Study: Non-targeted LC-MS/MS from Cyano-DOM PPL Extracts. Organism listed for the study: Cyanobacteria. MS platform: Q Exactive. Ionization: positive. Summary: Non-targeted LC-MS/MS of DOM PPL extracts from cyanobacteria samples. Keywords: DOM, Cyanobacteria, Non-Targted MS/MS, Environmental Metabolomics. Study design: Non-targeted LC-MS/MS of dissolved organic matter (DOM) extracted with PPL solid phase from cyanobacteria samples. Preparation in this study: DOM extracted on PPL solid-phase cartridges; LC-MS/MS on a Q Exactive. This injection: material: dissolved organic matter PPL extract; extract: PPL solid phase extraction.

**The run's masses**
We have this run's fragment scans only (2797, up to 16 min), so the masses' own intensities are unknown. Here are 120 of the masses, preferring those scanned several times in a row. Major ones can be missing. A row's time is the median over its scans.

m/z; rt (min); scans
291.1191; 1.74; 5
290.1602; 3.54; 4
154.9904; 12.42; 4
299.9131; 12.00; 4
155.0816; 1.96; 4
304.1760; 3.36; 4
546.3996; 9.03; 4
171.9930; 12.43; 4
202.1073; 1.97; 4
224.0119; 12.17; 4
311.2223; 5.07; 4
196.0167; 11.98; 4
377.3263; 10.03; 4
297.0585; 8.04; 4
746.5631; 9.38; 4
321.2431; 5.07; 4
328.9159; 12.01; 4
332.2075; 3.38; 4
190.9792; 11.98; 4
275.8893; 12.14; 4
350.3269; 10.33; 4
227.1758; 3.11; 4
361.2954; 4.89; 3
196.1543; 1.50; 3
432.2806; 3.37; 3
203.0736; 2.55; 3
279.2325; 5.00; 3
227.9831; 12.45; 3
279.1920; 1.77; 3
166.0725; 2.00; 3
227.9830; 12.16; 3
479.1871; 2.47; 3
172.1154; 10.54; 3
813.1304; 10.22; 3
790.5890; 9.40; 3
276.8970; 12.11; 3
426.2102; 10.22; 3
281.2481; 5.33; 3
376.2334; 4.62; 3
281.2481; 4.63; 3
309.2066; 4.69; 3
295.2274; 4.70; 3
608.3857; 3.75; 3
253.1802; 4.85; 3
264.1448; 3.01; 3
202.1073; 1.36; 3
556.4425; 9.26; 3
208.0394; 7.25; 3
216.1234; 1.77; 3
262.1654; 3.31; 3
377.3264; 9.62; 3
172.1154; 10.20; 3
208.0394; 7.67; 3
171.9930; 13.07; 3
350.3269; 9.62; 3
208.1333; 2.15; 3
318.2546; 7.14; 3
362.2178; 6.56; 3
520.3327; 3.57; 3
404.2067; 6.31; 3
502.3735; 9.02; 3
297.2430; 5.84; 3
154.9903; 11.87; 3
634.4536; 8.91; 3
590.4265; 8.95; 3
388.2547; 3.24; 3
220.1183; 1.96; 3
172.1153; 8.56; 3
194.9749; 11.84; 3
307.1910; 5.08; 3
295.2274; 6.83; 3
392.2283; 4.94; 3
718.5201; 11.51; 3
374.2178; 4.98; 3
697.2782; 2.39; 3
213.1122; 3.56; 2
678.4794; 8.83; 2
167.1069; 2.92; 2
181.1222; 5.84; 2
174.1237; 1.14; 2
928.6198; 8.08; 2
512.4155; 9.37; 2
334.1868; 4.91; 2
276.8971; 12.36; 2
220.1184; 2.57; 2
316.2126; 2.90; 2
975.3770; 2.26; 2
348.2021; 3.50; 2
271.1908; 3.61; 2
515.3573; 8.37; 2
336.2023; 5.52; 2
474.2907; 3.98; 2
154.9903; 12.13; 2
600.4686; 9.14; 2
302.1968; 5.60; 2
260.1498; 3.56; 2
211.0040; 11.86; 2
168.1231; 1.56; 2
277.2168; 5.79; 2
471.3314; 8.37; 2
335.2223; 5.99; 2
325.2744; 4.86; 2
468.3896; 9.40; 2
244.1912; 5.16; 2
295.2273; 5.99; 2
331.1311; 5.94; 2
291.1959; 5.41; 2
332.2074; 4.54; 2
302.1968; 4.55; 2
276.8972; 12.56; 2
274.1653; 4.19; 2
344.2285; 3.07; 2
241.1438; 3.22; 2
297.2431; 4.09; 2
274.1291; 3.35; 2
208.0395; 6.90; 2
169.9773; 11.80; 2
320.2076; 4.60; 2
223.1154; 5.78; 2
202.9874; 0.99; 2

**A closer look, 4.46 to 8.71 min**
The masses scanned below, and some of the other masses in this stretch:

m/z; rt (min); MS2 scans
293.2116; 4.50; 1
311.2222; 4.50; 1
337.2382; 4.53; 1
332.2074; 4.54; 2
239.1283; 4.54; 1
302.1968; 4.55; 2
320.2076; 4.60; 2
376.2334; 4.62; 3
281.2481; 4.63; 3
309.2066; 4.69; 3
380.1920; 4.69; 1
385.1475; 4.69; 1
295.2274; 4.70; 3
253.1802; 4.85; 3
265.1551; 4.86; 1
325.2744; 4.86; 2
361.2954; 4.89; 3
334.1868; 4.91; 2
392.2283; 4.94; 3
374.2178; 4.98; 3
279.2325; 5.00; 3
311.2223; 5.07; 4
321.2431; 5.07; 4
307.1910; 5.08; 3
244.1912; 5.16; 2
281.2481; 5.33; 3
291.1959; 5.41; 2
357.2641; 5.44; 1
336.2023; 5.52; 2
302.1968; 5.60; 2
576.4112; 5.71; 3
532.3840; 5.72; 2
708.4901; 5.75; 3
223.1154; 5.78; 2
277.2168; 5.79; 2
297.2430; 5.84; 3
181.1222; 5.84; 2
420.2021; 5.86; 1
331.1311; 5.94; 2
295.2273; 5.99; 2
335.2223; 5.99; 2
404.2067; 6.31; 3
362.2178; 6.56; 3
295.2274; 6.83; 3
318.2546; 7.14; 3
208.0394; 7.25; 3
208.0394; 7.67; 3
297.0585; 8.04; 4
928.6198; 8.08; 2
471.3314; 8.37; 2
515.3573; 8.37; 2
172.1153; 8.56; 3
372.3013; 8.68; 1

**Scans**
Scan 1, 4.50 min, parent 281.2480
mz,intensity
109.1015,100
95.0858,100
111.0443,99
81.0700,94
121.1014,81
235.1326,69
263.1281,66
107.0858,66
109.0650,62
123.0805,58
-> Ion formula C18H33O2+; adduct and structure open. Confidence 0.99.
Peaks:
81.0700 C6H9+
95.0858 C7H11+
107.0858 C8H11+
109.0650 C7H9O+
109.1015 C8H13+
111.0443 C6H7O2+
121.1014 C9H13+
123.0805 C8H11O+

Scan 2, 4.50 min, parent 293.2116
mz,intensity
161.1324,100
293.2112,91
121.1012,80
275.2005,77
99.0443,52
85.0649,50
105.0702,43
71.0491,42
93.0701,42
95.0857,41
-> Ion formula C18H29O3+; adduct and structure open. Confidence 1.00.
Peaks:
71.0491 C4H7O+
85.0649 C5H9O+
93.0701 C7H9+
95.0857 C7H11+
99.0443 C5H7O2+
105.0702 C8H9+
121.1012 C9H13+
161.1324 C12H17+
275.2005 C18H27O2+
293.2112 precursor

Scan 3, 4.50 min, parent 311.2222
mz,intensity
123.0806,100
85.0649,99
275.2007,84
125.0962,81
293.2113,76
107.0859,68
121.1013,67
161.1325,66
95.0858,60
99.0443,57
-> Ion formula C18H31O4+; adduct and structure open. Confidence 0.99.
Peaks:
85.0649 C5H9O+
95.0858 C7H11+
99.0443 C5H7O2+
107.0859 C8H11+
121.1013 C9H13+
123.0806 C8H11O+
125.0962 C8H13O+
161.1325 C12H17+
275.2007 C18H27O2+
293.2113 C18H29O3+

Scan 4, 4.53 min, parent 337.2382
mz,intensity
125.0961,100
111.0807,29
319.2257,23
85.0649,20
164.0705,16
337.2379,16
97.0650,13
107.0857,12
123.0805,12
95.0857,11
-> Ion formula C20H33O4+; adduct and structure open. Confidence 1.00.
Peaks:
85.0649 C5H9O+
95.0857 C7H11+
97.0650 C6H9O+
107.0857 C8H11+
111.0807 C7H11O+
123.0805 C8H11O+
125.0961 C8H13O+
319.2257 C20H31O3+
337.2379 precursor

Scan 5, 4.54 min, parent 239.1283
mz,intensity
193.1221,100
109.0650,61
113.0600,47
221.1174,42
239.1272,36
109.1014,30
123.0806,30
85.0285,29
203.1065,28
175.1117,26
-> C13H19O4+; most likely C13H18O4 as [M+H]+. No structure assigned. Confidence 0.87.
Peaks:
85.0285 C4H5O2+
109.0650 C7H9O+
109.1014 C8H13+
113.0600 C6H9O2+
123.0806 C8H11O+
175.1117 C12H15O+
193.1221 C12H17O2+
203.1065 C13H15O2+
221.1174 C13H17O3+
239.1272 precursor

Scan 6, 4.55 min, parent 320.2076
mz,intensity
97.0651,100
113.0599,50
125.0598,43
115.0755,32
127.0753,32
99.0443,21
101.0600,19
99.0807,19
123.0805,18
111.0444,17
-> Ion formula probably C15H30NO6+. Confidence 0.80.
Peaks:
97.0651 C6H9O+
99.0443 C5H7O2+
99.0807 C6H11O+
101.0600 C5H9O2+
111.0444 C6H7O2+
113.0599 C6H9O2+
115.0755 C6H11O2+
123.0805 C8H11O+
125.0598 C7H9O2+
127.0753 C7H11O2+

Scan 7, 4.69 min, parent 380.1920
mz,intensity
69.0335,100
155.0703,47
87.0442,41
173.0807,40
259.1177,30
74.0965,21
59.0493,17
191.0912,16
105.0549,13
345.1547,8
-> Ion formula C16H30NO9+; adduct and structure open. Confidence 0.99.
Peaks:
59.0493 C3H7O+
69.0335 C4H5O+
87.0442 C4H7O2+
105.0549 C4H9O3+
155.0703 C8H11O3+
173.0807 C8H13O4+
191.0912 C8H15O5+
259.1177 C12H19O6+
345.1547 C16H25O8+

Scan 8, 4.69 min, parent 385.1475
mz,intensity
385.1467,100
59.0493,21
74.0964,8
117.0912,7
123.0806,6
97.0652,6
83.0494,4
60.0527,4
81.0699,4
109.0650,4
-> Tentatively CC(O)CC(=O)OC(C)CC(=O)OC(C)CC(=O)OC(C)CC(=O)O (C16H26O9, [M+Na]+). This ion alone may not settle the call. Confidence 0.52.
Peaks:
59.0493 C3H7O+
81.0699 C6H9+
83.0494 C5H7O+
97.0652 C6H9O+
109.0650 C7H9O+
117.0912 C6H13O2+
123.0806 C8H11O+
385.1467 precursor

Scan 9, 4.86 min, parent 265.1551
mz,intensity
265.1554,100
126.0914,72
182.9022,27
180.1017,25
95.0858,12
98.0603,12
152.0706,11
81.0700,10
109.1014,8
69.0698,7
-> Ion formula C14H21N2O3+; adduct and structure open. This ion alone may not settle the call. Confidence 0.95.
Peaks:
69.0698 C5H9+
81.0700 C6H9+
95.0858 C7H11+
98.0603 C5H8NO+
109.1014 C8H13+
126.0914 C7H12NO+
152.0706 C8H10NO2+
180.1017 C10H14NO2+
265.1554 precursor

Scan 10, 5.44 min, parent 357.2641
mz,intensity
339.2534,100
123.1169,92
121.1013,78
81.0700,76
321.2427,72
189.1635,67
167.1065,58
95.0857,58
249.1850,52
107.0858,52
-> C20H37O5+; most likely C20H36O5 as [M+H]+. No structure assigned. Confidence 0.82.
Peaks:
81.0700 C6H9+
95.0857 C7H11+
107.0858 C8H11+
121.1013 C9H13+
123.1169 C9H15+
167.1065 C10H15O2+
189.1635 C14H21+
321.2427 C20H33O3+
339.2534 C20H35O4+

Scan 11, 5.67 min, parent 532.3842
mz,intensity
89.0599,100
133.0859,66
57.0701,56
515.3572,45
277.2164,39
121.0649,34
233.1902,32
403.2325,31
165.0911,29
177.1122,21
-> Tentatively CC(C)(C)CC(C)(C)c1ccc(OCCOCCOCCOCCOCCOCCOCCO)cc1 (C28H50O8, [M+NH4]+). Confidence 0.67.
Structure candidates for C28H50O8 [M+NH4]+, most likely first:
CC(C)(C)CC(C)(C)c1ccc(OCCOCCOCCOCCOCCOCCOCCO)cc1, p=0.67
none of these, p=0.33
Peaks:
57.0701 C4H9+
121.0649 C8H9O+
165.0911 C10H13O2+
233.1902 C16H25O+
277.2164 C18H29O2+
403.2325 C20H35O8+
515.3572 C28H51O8+

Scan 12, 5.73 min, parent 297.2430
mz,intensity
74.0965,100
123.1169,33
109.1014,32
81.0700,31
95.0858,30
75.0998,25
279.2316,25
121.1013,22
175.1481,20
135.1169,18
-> C18H33O3+; most likely C18H32O3 as [M+H]+. No structure assigned. Confidence 0.83.
Peaks:
81.0700 C6H9+
95.0858 C7H11+
109.1014 C8H13+
121.1013 C9H13+
123.1169 C9H15+
135.1169 C10H15+
279.2316 C18H31O2+

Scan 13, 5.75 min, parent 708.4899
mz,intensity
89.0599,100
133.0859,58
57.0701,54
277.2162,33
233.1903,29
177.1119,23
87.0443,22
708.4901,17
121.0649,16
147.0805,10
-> Tentatively Octoxynol-11, CC(C)(C)CC(C)(C)c1ccc(OCCOCCOCCOCCOCCOCCOCCOCCOCCOCCOCCO)cc1 (C36H66O12, [M+NH4]+). Confidence 0.64.
Structure candidates for C36H66O12 [M+NH4]+, most likely first:
Octoxynol-11, CC(C)(C)CC(C)(C)c1ccc(OCCOCCOCCOCCOCCOCCOCCOCCOCCOCCOCCO)cc1, p=0.64
CCCCCCCCc1ccc(OCCOCCOCCOCCOCCOCCOCCOCCOCCOCCOCCO)cc1, p=0.03
none of these, p=0.33
Peaks:
57.0701 C4H9+
87.0443 C4H7O2+
89.0599 C4H9O2+
121.0649 C8H9O+
133.0859 C6H13O3+
147.0805 C10H11O+
177.1119 C8H17O4+
233.1903 C16H25O+
277.2162 C18H29O2+
708.4901 precursor

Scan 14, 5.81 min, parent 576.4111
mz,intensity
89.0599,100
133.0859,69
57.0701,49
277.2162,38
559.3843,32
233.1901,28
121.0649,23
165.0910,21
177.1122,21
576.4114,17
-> Tentatively Anapoe-X-114, CC(C)(C)CC(C)(C)c1ccc(OCCOCCOCCOCCOCCOCCOCCOCCO)cc1 (C30H54O9, [M+NH4]+). Confidence 0.54.
Structure candidates for C30H54O9 [M+NH4]+, most likely first:
Anapoe-X-114, CC(C)(C)CC(C)(C)c1ccc(OCCOCCOCCOCCOCCOCCOCCOCCO)cc1, p=0.54
CCCCCCCCc1ccc(OCCOCCOCCOCCOCCOCCOCCOCCO)cc1, p=0.11
none of these, p=0.35
Peaks:
57.0701 C4H9+
89.0599 C4H9O2+
121.0649 C8H9O+
133.0859 C6H13O3+
165.0910 C10H13O2+
177.1122 C8H17O4+
233.1901 C16H25O+
277.2162 C18H29O2+
559.3843 C30H55O9+
576.4114 precursor

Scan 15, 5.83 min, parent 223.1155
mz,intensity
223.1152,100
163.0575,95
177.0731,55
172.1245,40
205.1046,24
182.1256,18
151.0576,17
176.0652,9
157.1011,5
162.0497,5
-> Ion formula probably C13H19OS+. Confidence 0.82.
Peaks:
151.0576 C9H11S+
157.1011 C12H13+
163.0575 C10H11S+
172.1245 C13H16+•
177.0731 C11H13S+
205.1046 C13H17S+
223.1152 precursor

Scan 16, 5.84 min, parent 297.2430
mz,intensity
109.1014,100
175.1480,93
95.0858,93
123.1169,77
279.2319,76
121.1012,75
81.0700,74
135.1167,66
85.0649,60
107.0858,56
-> C18H33O3+; most likely C18H32O3 as [M+H]+. No structure assigned. Confidence 0.72.
Peaks:
81.0700 C6H9+
85.0649 C5H9O+
95.0858 C7H11+
107.0858 C8H11+
109.1014 C8H13+
121.1012 C9H13+
123.1169 C9H15+
135.1167 C10H15+
279.2319 C18H31O2+

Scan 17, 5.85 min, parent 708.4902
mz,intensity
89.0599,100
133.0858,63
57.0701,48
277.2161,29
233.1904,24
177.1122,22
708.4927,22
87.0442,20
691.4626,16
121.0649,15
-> Tentatively Octoxynol-11, CC(C)(C)CC(C)(C)c1ccc(OCCOCCOCCOCCOCCOCCOCCOCCOCCOCCOCCO)cc1 (C36H66O12, [M+NH4]+). Confidence 0.65. Class: Benzene and substituted derivatives.
Structure candidates for C36H66O12 [M+NH4]+, most likely first:
Octoxynol-11, CC(C)(C)CC(C)(C)c1ccc(OCCOCCOCCOCCOCCOCCOCCOCCOCCOCCOCCO)cc1, p=0.65
CCCCCCCCc1ccc(OCCOCCOCCOCCOCCOCCOCCOCCOCCOCCOCCO)cc1, p=0.03
none of these, p=0.32
Peaks:
57.0701 C4H9+
87.0442 C4H7O2+
89.0599 C4H9O2+
121.0649 C8H9O+
133.0858 C6H13O3+
177.1122 C8H17O4+
233.1904 C16H25O+
277.2161 C18H29O2+
691.4626 C36H67O12+
708.4927 precursor

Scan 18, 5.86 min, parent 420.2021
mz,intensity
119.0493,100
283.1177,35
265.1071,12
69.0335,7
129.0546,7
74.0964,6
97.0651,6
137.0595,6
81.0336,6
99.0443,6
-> C22H30NO7+; most likely C22H26O7 as [M+NH4]+. No structure assigned. Confidence 0.84.
Peaks:
69.0335 C4H5O+
81.0336 C5H5O+
97.0651 C6H9O+
99.0443 C5H7O2+
119.0493 C8H7O+
129.0546 C6H9O3+
137.0595 C8H9O2+
265.1071 C14H17O5+
283.1177 C14H19O6+

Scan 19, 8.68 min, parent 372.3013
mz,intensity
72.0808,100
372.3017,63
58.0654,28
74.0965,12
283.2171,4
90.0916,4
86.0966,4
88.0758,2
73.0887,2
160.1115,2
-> Formula C23H37N3O ([M+H]+), rings plus double bonds: 7. No structure assigned.
Peaks:
58.0654 C3H8N+
72.0808 C4H10N+
74.0965 C4H12N+
283.2171 C19H27N2+
372.3017 precursor

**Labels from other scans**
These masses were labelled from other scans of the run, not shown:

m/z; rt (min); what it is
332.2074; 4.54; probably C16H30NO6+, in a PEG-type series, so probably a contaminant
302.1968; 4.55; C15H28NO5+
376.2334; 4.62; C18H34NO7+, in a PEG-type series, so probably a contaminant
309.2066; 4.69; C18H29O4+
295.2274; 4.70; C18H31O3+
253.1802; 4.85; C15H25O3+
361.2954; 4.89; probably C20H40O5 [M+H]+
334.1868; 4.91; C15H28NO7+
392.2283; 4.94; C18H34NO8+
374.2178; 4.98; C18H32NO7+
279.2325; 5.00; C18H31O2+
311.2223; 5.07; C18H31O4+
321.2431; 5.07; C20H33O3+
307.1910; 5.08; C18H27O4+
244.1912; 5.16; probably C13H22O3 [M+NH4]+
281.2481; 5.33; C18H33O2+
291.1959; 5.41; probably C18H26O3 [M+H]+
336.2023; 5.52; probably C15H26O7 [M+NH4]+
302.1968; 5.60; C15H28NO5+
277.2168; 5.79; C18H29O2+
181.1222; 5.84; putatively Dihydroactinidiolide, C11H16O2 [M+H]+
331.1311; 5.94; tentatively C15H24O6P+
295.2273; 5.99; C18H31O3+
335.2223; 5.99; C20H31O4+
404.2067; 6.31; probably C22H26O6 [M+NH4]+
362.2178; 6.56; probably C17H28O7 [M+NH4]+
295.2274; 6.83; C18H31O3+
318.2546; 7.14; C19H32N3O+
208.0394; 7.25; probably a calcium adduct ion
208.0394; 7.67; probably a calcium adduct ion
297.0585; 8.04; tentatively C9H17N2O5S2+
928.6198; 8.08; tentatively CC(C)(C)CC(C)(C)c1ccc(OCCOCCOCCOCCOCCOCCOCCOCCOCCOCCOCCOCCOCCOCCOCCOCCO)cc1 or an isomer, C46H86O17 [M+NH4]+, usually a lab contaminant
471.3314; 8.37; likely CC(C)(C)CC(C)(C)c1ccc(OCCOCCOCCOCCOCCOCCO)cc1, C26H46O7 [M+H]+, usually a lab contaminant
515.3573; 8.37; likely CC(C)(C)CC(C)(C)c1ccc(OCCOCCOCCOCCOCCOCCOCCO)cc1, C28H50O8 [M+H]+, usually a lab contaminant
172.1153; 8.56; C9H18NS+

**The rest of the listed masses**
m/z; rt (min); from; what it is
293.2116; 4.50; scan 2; C18H29O3+
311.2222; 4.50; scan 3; C18H31O4+
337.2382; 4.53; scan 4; C20H33O4+
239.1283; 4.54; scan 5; probably C13H18O4 [M+H]+
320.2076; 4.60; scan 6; tentatively C15H30NO6+
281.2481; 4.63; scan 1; C18H33O2+
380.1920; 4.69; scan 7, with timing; probably [M+NH4]+ of the molecule that gives 385.1475 (C16H26O9)
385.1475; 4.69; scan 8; tentatively CC(O)CC(=O)OC(C)CC(=O)OC(C)CC(=O)OC(C)CC(=O)O, C16H26O9 [M+Na]+
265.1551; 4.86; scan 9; probably C14H21N2O3+
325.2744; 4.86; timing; probably [M+H-2H2O]+ of the molecule that gives 361.2954 (C20H40O5)
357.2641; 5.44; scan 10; probably C20H36O5 [M+H]+
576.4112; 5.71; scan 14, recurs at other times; tentatively Anapoe-X-114, C30H54O9 [M+NH4]+, usually a lab contaminant (perhaps background, or a peak's tail)
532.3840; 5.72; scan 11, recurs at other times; tentatively CC(C)(C)CC(C)(C)c1ccc(OCCOCCOCCOCCOCCOCCOCCO)cc1, C28H50O8 [M+NH4]+, usually a lab contaminant (perhaps background, or a peak's tail)
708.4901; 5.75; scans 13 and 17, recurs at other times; tentatively Octoxynol-11, C36H66O12 [M+NH4]+, usually a lab contaminant (perhaps background, or a peak's tail)
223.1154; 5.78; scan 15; tentatively C13H19OS+
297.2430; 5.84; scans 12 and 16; probably C18H32O3 [M+H]+
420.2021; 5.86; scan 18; probably C22H26O7 [M+NH4]+
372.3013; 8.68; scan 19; probably C23H37N3O [M+H]+

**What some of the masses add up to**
- At 4.69 min, 2 masses probably come from one molecule, tentatively CC(O)CC(=O)OC(C)CC(=O)OC(C)CC(=O)OC(C)CC(=O)O (C16H26O9): 385.1475 [M+Na]+ and 380.1920 [M+NH4]+.
- At 4.89 min, 2 masses probably come from one molecule, C20H40O5: 361.2954 [M+H]+ and 325.2744 [M+H-2H2O]+.